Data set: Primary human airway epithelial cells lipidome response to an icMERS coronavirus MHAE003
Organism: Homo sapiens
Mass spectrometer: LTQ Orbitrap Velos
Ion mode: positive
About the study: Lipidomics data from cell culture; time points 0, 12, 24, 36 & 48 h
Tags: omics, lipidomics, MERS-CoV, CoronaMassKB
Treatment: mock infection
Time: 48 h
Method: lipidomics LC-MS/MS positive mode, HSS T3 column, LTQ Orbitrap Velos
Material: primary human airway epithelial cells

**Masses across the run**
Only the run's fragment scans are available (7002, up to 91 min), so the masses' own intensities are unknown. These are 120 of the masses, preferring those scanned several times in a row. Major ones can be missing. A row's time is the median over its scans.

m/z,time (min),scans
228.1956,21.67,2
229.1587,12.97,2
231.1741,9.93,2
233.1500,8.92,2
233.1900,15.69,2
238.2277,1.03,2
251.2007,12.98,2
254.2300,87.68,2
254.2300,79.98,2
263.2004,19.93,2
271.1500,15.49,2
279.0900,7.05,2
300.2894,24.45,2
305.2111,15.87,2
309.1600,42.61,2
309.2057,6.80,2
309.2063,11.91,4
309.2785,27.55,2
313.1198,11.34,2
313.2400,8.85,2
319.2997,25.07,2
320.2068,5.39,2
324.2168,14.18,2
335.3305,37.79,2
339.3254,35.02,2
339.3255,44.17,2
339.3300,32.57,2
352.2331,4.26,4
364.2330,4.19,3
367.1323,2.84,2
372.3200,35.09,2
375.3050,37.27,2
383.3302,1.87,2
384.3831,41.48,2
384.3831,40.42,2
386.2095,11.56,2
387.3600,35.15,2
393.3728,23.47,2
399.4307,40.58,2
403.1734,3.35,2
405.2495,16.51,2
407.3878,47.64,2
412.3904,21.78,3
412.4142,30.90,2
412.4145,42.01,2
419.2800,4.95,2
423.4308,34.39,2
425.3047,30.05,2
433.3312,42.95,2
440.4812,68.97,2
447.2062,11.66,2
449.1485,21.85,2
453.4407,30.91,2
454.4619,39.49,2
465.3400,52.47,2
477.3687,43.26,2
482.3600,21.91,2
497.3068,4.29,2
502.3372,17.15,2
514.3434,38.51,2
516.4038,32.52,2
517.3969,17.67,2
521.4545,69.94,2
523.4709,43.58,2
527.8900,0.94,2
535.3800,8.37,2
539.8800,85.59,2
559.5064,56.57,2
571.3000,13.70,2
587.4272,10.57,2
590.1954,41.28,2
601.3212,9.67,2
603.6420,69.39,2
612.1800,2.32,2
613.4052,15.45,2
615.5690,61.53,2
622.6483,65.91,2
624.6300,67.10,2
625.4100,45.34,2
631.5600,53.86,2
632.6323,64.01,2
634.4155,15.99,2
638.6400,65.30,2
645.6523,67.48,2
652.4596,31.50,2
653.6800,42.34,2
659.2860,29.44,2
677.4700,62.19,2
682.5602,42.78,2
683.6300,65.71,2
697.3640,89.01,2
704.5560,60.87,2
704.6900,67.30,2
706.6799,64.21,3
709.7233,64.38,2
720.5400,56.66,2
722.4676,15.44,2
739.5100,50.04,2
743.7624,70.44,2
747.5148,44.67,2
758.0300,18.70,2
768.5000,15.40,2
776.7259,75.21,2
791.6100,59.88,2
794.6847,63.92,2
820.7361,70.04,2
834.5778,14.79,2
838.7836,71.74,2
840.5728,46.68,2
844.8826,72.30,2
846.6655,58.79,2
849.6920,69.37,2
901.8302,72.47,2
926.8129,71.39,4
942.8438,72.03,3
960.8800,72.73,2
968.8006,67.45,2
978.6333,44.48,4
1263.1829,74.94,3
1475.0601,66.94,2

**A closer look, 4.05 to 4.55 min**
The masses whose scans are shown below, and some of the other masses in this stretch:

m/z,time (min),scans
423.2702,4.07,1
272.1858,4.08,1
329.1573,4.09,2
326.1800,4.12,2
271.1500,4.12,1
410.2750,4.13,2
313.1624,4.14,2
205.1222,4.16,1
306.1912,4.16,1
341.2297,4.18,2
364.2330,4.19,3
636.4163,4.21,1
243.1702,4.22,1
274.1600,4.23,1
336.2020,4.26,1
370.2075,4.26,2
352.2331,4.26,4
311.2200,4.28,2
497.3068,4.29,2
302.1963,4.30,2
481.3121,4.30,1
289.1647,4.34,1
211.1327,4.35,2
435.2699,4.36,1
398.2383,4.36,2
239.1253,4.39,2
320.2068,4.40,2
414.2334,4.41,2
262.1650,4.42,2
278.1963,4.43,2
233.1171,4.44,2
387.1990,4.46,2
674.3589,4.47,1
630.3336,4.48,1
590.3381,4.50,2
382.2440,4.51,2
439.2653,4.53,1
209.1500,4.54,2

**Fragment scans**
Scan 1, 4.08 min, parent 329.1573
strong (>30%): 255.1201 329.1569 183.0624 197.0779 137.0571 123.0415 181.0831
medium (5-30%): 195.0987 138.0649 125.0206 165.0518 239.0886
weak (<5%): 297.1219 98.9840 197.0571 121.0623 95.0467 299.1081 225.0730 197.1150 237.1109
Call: Candidate ion formulas, none certain: C14H26NaO7+ 0.11. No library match.

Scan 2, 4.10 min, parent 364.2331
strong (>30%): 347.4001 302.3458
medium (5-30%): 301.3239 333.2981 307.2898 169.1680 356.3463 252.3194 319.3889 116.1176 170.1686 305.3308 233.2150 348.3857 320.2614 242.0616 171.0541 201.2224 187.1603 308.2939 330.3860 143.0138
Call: Tentative composition C17H34NO7+. This scan alone may not settle the call. Some main peaks are unassigned, so the spectrum may be mixed.

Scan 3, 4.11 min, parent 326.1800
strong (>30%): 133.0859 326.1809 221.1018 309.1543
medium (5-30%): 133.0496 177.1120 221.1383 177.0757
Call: [M+NH4]+ of C13H24O8; best candidate, uncertain: 1,3,6,9,12,15,18-heptaoxacycloicosan-2-one, O=C1OCCOCCOCCOCCOCCOCCO1. Estimated probability 0.70.
Fragment ions:
  133.0496: C5H9O4+
  133.0859: C6H13O3+
  177.0757: C7H13O5+
  177.1120: C8H17O4+
  221.1018: C9H17O6+
  221.1383: C10H21O5+
  309.1543: C13H25O8+ (NH3 lost)
  326.1809: C13H28NO8+ (precursor)
Candidates for C13H24O8 [M+NH4]+, with the chance of each:
  1,3,6,9,12,15,18-heptaoxacycloicosan-2-one, O=C1OCCOCCOCCOCCOCCOCCO1, p=0.70
  1,4,7,10,13,16-hexaoxacyclooctadecane-2-carboxylic acid, O=C(O)C1COCCOCCOCCOCCOCCO1, p=0.05
  something else, p=0.25

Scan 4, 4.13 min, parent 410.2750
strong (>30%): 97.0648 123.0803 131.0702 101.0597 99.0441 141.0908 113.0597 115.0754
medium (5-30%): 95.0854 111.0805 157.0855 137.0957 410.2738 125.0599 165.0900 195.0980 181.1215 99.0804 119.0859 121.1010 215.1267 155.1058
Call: Likely formula C19H36O8 ([M+NH4]+, ion C19H40NO8+). Estimated probability 0.89.
Fragment ions:
  95.0854: C7H11+
  97.0648: C6H9O+
  99.0441: C5H7O2+
  99.0804: C6H11O+
  101.0597: C5H9O2+
  111.0805: C7H11O+
  113.0597: C6H9O2+
  115.0754: C6H11O2+
  119.0859: C9H11+
  121.1010: C9H13+
  123.0803: C8H11O+
  125.0599: C7H9O2+
  131.0702: C6H11O3+
  137.0957: C9H13O+
  141.0908: C8H13O2+
  155.1058: C9H15O2+
  157.0855: C8H13O3+
  165.0900: C10H13O2+
  181.1215: C11H17O2+
  215.1267: C11H19O4+
  410.2738: C19H40NO8+ (precursor)

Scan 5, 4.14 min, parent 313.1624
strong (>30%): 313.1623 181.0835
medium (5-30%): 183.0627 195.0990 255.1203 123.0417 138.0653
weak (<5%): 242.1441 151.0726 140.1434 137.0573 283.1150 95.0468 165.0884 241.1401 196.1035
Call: Likely formula C14H26O6 ([M+Na]+, ion C14H26NaO6+). Estimated probability 0.87.
Fragment ions:
  123.0417: C5H8NaO2+
  181.0835: C8H14NaO3+
  183.0627: C7H12NaO4+
  195.0990: C9H16NaO3+
  255.1203: C11H20NaO5+ (C3H6O lost)
  313.1623: C14H26NaO6+ (precursor)

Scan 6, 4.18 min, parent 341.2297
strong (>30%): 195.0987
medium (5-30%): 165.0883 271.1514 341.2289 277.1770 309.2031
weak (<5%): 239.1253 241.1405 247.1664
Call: Candidate ion formulas, none certain: C17H34NaO5+ 0.09. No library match.

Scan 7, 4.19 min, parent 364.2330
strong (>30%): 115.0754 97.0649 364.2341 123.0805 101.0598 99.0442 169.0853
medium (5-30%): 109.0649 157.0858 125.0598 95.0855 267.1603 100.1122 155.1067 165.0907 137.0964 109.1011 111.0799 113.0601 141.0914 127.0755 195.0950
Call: Likely formula C17H30O7 ([M+NH4]+, ion C17H34NO7+). Estimated probability 0.73.
Fragment ions:
  95.0855: C7H11+
  97.0649: C6H9O+
  99.0442: C5H7O2+
  101.0598: C5H9O2+
  109.0649: C7H9O+
  109.1011: C8H13+
  111.0799: C7H11O+
  113.0601: C6H9O2+
  115.0754: C6H11O2+
  123.0805: C8H11O+
  125.0598: C7H9O2+
  127.0755: C7H11O2+
  137.0964: C9H13O+
  141.0914: C8H13O2+
  155.1067: C9H15O2+
  157.0858: C8H13O3+
  165.0907: C10H13O2+
  169.0853: C9H13O3+
  267.1603: C15H23O4+
  364.2341: C17H34NO7+ (precursor)

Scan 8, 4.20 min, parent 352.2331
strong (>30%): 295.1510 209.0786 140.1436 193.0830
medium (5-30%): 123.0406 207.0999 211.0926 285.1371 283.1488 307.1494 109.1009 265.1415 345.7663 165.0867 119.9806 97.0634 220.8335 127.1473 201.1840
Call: Tentative composition C16H34NO7+. This scan alone may not settle the call. Some main peaks are unassigned, so the spectrum may be mixed.

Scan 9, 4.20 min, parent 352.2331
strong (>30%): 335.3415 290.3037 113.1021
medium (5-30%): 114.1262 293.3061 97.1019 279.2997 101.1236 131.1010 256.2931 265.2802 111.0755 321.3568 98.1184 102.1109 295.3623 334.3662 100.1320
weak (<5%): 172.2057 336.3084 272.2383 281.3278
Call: Tentative composition C16H34NO7+. This scan alone may not settle the call. Some main peaks are unassigned, so the spectrum may be mixed.

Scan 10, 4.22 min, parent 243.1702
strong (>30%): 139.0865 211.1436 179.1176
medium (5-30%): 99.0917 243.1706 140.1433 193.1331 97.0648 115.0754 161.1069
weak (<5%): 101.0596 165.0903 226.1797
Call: Likely formula C12H22N2O3 ([M+H]+, ion C12H23N2O3+). Estimated probability 0.80.
Fragment ions:
  97.0648: C6H9O+
  99.0917: C5H11N2+
  115.0754: C6H11O2+
  139.0865: C7H11N2O+
  140.1433: C9H18N+
  161.1069: C10H13N2+
  179.1176: C10H15N2O+
  193.1331: C11H17N2O+
  211.1436: C11H19N2O2+ (CH4O lost)
  243.1706: C12H23N2O3+ (precursor)

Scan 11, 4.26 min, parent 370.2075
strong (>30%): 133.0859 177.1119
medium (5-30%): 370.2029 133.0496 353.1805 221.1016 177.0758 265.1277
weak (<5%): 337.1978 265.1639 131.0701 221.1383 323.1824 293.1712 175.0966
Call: Neutral losses: NH3 to 353.1805. Candidate ion formulas, none certain: C15H32NO9+ 0.53. If right, neutral C15H28O9, [M+NH4]+. Under C15H32NO9+: fragments: 353.1805 C15H29O9+, 265.1277 C11H21O7+, 221.1016 C9H17O6+, 177.1119 C8H17O4+, 177.0758 C7H13O5+, 133.0859 C6H13O3+, 133.0496 C5H9O4+. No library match.

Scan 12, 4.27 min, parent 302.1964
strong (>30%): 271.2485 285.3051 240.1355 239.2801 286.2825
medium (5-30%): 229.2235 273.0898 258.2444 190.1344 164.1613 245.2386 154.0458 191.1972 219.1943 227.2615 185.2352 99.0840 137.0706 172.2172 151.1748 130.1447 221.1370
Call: Tentative composition C15H28NO5+. This scan alone may not settle the call. Some main peaks are unassigned, so the spectrum may be mixed.

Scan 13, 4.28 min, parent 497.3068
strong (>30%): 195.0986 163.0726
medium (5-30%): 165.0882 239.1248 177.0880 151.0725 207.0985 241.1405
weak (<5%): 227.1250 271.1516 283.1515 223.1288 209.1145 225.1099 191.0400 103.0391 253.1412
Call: Candidate ion formulas, none certain: C25H46NaO8+ 0.14. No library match.

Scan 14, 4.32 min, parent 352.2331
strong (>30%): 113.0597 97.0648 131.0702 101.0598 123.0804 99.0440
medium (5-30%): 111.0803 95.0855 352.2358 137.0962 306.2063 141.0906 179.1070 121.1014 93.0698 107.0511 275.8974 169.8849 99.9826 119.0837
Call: Likely formula C16H30O7 ([M+NH4]+, ion C16H34NO7+). Estimated probability 0.87.
Fragment ions:
  93.0698: C7H9+
  95.0855: C7H11+
  97.0648: C6H9O+
  99.0440: C5H7O2+
  101.0598: C5H9O2+
  111.0803: C7H11O+
  113.0597: C6H9O2+
  121.1014: C9H13+
  123.0804: C8H11O+
  131.0702: C6H11O3+
  137.0962: C9H13O+
  141.0906: C8H13O2+
  179.1070: C11H15O2+
  352.2358: C16H34NO7+ (precursor)

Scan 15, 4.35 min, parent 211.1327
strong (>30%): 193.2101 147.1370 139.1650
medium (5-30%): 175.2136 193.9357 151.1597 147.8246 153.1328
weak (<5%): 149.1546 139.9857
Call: Composition C12H19O3+; not identified further. This scan alone may not settle the call. Some main peaks are unassigned, so the spectrum may be mixed.

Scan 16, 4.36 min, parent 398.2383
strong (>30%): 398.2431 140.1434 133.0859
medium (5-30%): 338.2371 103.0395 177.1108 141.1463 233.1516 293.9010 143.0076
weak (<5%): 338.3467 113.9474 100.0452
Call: Low-mass fragments fit 140.1434 C9H18N+, 103.0395 C4H7O3+. No confident formula. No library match.

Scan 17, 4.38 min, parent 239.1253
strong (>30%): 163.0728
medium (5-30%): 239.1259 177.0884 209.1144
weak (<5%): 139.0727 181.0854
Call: Tentative composition C11H20NaO4+. The call may need more than this one scan. Estimated probability 0.52.
Fragment ions:
  163.0728: C8H12NaO2+ (C3H8O2 lost)
  177.0884: C9H14NaO2+ (C2H6O2 lost)
  209.1144: C10H18NaO3+ (CH2O lost)
  239.1259: C11H20NaO4+ (precursor)

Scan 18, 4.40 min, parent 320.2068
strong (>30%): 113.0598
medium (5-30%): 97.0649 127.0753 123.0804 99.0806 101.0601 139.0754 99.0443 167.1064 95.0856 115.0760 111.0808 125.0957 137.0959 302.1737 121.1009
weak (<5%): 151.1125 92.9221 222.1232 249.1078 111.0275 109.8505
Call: Likely formula C15H26O6 ([M+NH4]+, ion C15H30NO6+). Estimated probability 0.94.
Fragment ions:
  95.0856: C7H11+
  97.0649: C6H9O+
  99.0443: C5H7O2+
  99.0806: C6H11O+
  101.0601: C5H9O2+
  111.0808: C7H11O+
  113.0598: C6H9O2+
  115.0760: C6H11O2+
  121.1009: C9H13+
  123.0804: C8H11O+
  125.0957: C8H13O+
  127.0753: C7H11O2+
  137.0959: C9H13O+
  139.0754: C8H11O2+
  151.1125: C10H15O+
  167.1064: C10H15O2+
Candidates for C15H26O6 [M+NH4]+, with the chance of each:
  CC1(C)OCC(C2OC(C)(C)OC2C2COC(C)(C)O2)O1, p=0.11
  something else, p=0.89

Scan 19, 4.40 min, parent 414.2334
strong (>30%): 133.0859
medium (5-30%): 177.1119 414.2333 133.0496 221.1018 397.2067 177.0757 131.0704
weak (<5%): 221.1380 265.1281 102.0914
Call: Candidate ion formulas, none certain: C17H36NO10+ 0.58. If right, neutral C17H32O10, [M+NH4]+. Under C17H36NO10+: assigned ions: 397.2067 C17H33O10+, 221.1018 C9H17O6+, 177.1119 C8H17O4+, 177.0757 C7H13O5+, 133.0859 C6H13O3+, 133.0496 C5H9O4+, 131.0704 C6H11O3+. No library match.

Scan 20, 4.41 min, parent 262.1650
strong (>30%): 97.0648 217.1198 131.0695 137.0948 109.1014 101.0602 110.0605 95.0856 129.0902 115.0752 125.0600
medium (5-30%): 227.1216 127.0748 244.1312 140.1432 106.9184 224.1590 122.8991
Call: Low-mass fragments fit 140.1432 C9H18N+, 109.1014 C8H13+, 101.0602 C5H9O2+, 95.0856 C7H11+. No confident formula. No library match.

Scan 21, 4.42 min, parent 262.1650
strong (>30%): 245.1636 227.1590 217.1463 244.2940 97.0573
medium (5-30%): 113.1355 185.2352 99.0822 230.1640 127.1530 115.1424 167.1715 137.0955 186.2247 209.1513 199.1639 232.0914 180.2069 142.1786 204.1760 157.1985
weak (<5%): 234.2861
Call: Tentative composition C12H24NO5+. The call may need more than this one scan. Some main peaks are unassigned, so the spectrum may be mixed.

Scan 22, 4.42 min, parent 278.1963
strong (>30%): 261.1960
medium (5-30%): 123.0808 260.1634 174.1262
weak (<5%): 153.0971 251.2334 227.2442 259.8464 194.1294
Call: No confident formula. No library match.

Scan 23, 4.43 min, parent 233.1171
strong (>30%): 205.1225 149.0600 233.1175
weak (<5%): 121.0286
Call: Composition C14H17O3+; not identified further. Estimated probability 1.00. Likely class: Organooxygen compounds.
Fragment ions:
  121.0286: C7H5O2+
  149.0600: C9H9O2+ (C5H8O lost)
  205.1225: C13H17O2+ (CO lost)
  233.1175: C14H17O3+ (precursor)

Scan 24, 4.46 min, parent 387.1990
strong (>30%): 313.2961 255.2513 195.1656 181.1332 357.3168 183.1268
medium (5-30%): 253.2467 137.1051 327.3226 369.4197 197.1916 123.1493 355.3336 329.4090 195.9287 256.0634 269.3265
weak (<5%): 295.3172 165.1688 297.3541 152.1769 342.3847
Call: Tentative composition C17H32NaO8+. This scan alone may not settle the call. Some main peaks are unassigned, so the spectrum may be mixed.

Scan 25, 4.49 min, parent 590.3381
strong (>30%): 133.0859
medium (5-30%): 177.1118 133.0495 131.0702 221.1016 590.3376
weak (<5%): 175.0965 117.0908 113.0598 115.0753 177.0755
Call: Likely formula C25H48O14 ([M+NH4]+, ion C25H52NO14+). Estimated probability 0.96.
Fragment ions:
  117.0908: C6H13O2+
  131.0702: C6H11O3+
  133.0495: C5H9O4+
  133.0859: C6H13O3+
  175.0965: C8H15O4+
  177.1118: C8H17O4+
  221.1016: C9H17O6+
  590.3376: C25H52NO14+ (precursor)
Candidates, with the chance of each:
  C=COCCOCCOCCOCCOCCOCCOCCOCCOCCOCCOCCOC(=O)O as [M+NH4]+ (in silico), p=0.07
  NCCOCCOCCOCCOCCOCCOCCOCCOCCOCCOCCOCCOC(=O)O as [M+H]+, p=0.06
  C=COC(=O)OCCOCCOCCOCCOCCOCCOCCOCCOCCOCCOCCO as [M+NH4]+ (in silico), p=0.04
  something else, p=0.83

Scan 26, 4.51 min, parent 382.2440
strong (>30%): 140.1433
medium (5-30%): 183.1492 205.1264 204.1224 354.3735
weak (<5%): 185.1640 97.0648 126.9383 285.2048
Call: Tentative composition C17H36NO8+. This ion alone may not settle the call. Estimated probability 0.73.
Fragment ions:
  204.1224: C9H18NO4+

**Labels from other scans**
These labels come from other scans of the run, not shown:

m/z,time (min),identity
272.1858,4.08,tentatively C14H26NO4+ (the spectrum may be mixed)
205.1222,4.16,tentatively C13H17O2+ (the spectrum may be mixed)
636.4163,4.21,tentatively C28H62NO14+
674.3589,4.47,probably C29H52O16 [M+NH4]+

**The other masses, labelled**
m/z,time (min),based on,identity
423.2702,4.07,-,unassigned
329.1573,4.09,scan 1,unassigned
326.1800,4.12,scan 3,"tentatively 1,3,6,9,12,15,18-heptaoxacycloicosan-2-one, C13H24O8 [M+NH4]+, usually a lab contaminant"
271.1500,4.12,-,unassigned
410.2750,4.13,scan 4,probably C19H36O8 [M+NH4]+
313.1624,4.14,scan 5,probably C14H26O6 [M+Na]+
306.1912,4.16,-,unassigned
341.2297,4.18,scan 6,unassigned
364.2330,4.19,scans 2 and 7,probably C17H30O7 [M+NH4]+
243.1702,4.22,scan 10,probably C12H22N2O3 [M+H]+
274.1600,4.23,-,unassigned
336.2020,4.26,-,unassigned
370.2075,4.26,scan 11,unassigned
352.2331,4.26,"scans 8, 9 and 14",probably C16H30O7 [M+NH4]+
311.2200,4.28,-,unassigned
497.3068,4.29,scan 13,unassigned
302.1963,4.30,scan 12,tentatively C15H28NO5+ (the spectrum may be mixed)
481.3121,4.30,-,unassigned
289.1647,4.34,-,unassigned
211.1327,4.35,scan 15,probably C12H19O3+ (the spectrum may be mixed)
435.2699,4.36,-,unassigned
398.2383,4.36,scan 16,unassigned
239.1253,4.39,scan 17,tentatively C11H20NaO4+
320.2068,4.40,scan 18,probably C15H26O6 [M+NH4]+
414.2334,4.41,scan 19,unassigned
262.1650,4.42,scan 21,tentatively C12H24NO5+ (the spectrum may be mixed)
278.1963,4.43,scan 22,unassigned
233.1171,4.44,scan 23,C14H17O3+
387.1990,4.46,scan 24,tentatively C17H32NaO8+ (the spectrum may be mixed)
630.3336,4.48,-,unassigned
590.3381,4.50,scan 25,probably C25H48O14 [M+NH4]+
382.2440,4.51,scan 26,tentatively C17H36NO8+
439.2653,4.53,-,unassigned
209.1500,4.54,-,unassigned